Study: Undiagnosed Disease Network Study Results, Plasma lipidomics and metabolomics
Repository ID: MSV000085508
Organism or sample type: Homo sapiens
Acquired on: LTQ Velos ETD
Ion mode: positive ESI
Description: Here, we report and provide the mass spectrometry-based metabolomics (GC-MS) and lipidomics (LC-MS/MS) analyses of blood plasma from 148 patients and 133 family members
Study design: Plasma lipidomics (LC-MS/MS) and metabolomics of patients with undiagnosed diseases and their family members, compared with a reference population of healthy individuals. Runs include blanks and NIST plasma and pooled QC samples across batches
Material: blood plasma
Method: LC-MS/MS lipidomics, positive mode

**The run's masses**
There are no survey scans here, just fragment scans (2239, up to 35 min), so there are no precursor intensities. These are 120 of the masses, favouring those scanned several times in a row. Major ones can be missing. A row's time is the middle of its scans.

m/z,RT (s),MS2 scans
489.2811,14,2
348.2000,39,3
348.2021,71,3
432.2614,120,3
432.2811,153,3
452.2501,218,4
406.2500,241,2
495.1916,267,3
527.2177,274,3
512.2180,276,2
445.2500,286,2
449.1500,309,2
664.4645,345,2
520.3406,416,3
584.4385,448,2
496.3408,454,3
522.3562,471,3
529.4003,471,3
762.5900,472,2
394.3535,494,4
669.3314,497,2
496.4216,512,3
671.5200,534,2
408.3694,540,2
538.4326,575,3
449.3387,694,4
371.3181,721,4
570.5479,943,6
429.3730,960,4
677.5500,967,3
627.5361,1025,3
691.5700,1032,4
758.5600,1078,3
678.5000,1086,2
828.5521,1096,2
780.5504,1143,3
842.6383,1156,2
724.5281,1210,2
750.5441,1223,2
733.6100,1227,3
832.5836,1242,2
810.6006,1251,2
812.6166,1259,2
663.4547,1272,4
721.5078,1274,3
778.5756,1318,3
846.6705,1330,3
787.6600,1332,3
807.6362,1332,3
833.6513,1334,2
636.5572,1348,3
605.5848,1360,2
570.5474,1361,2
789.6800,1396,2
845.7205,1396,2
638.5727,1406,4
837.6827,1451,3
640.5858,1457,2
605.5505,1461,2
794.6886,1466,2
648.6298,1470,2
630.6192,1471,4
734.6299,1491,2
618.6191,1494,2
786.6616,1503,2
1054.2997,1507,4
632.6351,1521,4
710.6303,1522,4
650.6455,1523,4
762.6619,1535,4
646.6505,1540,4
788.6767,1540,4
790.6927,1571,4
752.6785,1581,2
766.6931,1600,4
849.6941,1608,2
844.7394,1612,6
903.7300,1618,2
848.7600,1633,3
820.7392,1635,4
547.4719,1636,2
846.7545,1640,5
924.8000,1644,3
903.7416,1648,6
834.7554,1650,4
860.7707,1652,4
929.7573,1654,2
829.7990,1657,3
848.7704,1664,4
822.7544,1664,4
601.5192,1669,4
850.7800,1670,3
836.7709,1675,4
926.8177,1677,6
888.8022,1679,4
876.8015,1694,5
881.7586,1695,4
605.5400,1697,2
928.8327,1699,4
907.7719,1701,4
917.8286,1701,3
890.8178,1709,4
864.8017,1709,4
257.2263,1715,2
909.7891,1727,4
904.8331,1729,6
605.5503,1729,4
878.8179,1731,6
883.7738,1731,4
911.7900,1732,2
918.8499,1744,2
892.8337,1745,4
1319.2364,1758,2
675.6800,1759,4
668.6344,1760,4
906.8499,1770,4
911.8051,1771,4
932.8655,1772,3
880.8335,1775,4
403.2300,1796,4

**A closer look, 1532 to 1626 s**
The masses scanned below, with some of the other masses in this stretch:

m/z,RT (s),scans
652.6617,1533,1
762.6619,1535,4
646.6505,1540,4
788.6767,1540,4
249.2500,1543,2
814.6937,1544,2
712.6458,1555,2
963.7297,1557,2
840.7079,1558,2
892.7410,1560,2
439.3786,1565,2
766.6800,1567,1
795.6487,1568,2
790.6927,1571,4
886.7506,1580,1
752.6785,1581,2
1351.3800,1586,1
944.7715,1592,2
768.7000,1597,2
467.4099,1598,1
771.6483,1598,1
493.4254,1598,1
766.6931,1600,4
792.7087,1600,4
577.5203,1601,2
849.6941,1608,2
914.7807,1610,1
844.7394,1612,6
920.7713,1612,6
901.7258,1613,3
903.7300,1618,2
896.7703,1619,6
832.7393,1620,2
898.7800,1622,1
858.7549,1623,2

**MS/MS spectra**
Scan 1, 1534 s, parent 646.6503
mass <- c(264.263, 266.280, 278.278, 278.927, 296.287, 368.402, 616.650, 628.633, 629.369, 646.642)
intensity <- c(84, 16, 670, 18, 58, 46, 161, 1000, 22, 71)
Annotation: Ion formula probably C43H84NO2+. This scan alone may not settle the call.

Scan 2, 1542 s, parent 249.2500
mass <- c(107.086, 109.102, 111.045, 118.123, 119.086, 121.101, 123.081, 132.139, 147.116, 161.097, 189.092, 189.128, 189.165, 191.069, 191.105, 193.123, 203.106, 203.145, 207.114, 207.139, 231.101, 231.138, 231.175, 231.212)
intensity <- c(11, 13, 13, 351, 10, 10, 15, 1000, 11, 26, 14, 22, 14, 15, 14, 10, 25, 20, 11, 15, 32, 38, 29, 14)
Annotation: Formula: undetermined. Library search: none.

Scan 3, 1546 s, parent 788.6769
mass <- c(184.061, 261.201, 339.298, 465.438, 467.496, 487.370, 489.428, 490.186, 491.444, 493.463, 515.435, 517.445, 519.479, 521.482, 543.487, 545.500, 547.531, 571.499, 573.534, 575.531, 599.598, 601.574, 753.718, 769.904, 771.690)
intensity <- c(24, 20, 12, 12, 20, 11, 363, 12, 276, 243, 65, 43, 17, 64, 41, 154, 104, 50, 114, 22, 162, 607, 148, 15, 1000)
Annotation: Ion formula probably C49H90NO6+. This scan alone may not settle the call.

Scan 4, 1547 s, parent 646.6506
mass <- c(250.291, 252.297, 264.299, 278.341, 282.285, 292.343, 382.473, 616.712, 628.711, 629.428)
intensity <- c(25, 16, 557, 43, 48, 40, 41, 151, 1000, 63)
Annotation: Ion formula C43H84NO2+; adduct and structure open. This scan alone may not settle the call. Some main peaks are unassigned, so the spectrum may be mixed.

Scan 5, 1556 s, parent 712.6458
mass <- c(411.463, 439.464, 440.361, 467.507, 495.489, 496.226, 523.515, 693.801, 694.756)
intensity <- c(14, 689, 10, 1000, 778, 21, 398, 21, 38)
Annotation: Ion formula probably C43H86NO6+. This scan alone may not settle the call.

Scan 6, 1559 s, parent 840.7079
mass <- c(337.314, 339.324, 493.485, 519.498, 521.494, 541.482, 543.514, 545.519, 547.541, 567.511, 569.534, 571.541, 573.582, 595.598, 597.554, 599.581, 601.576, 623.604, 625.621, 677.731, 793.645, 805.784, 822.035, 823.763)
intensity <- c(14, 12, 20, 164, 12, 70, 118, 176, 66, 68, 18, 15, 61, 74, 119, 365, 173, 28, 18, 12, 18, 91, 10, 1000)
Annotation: Ion formula C53H94NO6+; adduct and structure open. This scan alone may not settle the call.

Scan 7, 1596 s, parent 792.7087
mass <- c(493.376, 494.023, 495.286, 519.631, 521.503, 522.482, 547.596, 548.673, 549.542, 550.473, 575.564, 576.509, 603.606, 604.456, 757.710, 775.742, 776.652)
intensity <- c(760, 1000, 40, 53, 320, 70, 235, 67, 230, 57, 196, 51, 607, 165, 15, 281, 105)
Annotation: Ion formula probably C49H94NO6+.

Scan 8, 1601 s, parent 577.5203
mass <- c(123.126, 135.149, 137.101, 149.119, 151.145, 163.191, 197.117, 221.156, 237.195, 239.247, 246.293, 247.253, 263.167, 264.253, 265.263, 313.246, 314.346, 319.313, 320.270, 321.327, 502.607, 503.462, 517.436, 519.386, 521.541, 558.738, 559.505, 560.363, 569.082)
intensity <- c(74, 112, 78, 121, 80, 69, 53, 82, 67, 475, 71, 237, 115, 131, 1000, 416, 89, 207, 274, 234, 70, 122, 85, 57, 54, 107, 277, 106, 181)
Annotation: Ion formula probably C37H69O4+.

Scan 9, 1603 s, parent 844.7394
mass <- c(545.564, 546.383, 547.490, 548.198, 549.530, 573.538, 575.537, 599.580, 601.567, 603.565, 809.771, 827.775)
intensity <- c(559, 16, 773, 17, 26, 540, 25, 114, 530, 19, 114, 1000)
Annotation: Ion formula probably C53H98NO6+.

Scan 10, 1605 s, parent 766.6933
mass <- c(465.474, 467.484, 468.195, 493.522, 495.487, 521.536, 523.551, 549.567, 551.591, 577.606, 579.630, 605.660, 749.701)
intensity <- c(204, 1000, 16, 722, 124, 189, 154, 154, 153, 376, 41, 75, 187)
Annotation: Ion formula probably C47H92NO6+. (p = 0.51).
Annotated peaks: 467.484 C31H63O2+ | 605.660 C42H85O+

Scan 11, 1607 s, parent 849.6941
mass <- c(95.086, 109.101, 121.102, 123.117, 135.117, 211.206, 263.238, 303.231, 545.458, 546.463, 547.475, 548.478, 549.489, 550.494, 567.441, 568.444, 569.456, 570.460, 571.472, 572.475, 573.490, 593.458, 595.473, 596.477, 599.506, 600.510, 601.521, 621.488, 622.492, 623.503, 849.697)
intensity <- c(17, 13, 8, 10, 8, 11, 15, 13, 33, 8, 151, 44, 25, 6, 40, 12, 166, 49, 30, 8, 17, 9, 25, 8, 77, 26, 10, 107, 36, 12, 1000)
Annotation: Ion formula probably C53H94NaO6+.
Annotated peaks: 95.086 C7H11+ | 109.101 C8H13+ | 121.102 C9H13+ | 123.117 C9H15+ | 135.117 C10H15+ | 211.206 C14H27O+ | 263.238 C18H31O+ | 303.231 C18H32NaO2+ | 545.458 C35H61O4+ | 547.475 C35H63O4+ | 549.489 C35H65O4+ | 573.490 C37H65O4+ | 593.458 C37H62NaO4+ | 599.506 C39H67O4+ | 601.521 C39H69O4+ | 621.488 C39H66NaO4+ | 849.697 C53H94NaO6+ precursor

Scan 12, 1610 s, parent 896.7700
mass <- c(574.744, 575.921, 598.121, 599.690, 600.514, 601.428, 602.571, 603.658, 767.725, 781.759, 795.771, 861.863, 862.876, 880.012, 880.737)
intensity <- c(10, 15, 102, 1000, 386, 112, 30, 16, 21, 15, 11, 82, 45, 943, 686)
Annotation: Ion formula C57H102NO6+; adduct and structure open.

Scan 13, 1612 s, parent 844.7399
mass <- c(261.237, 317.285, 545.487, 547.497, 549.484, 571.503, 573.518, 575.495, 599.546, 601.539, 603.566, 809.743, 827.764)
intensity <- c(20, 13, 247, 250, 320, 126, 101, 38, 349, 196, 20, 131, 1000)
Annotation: Ion formula C53H98NO6+; adduct and structure open. Some main peaks are unassigned, so the spectrum may be mixed.

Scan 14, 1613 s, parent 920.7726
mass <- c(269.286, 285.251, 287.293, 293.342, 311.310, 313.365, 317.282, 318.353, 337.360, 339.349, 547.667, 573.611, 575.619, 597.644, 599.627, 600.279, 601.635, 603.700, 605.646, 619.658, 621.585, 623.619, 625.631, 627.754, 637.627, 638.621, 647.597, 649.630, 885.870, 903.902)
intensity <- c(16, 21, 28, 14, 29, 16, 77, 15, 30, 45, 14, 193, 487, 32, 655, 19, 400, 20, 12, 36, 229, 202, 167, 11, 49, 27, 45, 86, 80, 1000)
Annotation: Ion formula probably C59H102NO6+.

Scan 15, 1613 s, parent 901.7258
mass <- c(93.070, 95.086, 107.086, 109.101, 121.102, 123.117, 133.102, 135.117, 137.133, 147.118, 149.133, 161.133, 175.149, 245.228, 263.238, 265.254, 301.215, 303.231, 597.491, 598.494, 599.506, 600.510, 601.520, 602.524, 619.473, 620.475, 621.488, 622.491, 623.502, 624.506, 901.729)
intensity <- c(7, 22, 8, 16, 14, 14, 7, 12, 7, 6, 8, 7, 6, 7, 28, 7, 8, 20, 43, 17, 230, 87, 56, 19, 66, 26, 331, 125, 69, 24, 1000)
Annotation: Ion formula probably C57H98NaO6+.
Annotated peaks: 95.086 C7H11+ | 109.101 C8H13+ | 121.102 C9H13+ | 123.117 C9H15+ | 263.238 C18H31O+ | 303.231 C18H32NaO2+ | 597.491 C39H65O4+ | 599.506 C39H67O4+ | 623.502 C39H68NaO4+ | 901.729 C57H98NaO6+ precursor

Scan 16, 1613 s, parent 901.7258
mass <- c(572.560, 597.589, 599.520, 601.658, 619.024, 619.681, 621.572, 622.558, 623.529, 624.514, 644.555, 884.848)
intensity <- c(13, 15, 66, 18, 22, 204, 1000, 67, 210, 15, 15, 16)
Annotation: Ion formula C57H98NaO6+; adduct and structure open. This scan alone may not settle the call.

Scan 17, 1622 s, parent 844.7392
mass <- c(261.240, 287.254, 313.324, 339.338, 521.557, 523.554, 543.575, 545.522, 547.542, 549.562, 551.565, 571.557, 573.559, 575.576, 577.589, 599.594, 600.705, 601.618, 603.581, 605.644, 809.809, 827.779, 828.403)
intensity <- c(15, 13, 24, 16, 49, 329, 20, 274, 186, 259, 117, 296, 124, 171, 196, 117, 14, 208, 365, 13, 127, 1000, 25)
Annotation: Ion formula probably C53H98NO6+.

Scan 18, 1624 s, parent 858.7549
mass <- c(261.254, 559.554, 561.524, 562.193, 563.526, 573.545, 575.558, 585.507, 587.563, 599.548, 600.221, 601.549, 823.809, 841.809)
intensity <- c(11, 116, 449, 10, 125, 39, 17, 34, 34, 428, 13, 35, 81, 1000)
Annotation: Ion formula probably C54H100NO6+. This scan alone may not settle the call.

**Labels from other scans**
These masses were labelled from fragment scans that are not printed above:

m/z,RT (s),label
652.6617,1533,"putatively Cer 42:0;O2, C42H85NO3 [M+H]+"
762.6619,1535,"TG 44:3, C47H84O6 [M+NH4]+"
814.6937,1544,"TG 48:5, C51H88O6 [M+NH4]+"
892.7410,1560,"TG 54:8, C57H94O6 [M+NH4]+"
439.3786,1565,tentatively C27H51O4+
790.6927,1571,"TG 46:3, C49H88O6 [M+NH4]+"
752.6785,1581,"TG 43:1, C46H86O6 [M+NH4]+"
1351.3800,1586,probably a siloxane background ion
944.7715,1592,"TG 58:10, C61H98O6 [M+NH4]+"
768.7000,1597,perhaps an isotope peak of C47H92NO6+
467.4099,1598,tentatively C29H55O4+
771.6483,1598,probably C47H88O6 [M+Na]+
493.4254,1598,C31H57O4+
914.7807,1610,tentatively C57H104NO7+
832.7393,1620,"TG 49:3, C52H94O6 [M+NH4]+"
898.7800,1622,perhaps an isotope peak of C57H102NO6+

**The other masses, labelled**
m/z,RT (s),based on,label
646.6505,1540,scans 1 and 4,tentatively C43H84NO2+
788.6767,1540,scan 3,tentatively C49H90NO6+
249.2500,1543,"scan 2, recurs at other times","unknown (perhaps background, or a peak's tail)"
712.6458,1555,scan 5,tentatively C43H86NO6+
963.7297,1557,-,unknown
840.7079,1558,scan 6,probably C53H94NO6+
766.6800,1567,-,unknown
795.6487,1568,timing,probably [M+Na]+ of the molecule that gives 790.6927 (TG 46:3)
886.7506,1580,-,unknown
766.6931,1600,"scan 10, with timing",probably [M+NH4]+ of the molecule that gives 771.6483 (C47H88O6)
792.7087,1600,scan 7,tentatively C49H94NO6+
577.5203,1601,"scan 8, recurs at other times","tentatively C37H69O4+ (perhaps background, or a peak's tail)"
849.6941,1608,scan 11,tentatively C53H94NaO6+
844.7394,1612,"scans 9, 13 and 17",tentatively C53H98NO6+
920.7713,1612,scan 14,tentatively C59H102NO6+
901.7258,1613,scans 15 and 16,tentatively C57H98NaO6+
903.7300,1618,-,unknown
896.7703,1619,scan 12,probably C57H102NO6+
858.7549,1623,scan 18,tentatively C54H100NO6+

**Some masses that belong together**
- At 1571 s, 2 masses probably come from one molecule, TG 46:3 (C49H88O6): 790.6927 [M+NH4]+ and 795.6487 [M+Na]+.
- At 1598 s, 2 masses probably come from one molecule, C47H88O6: 771.6483 [M+Na]+ and 766.6931 [M+NH4]+.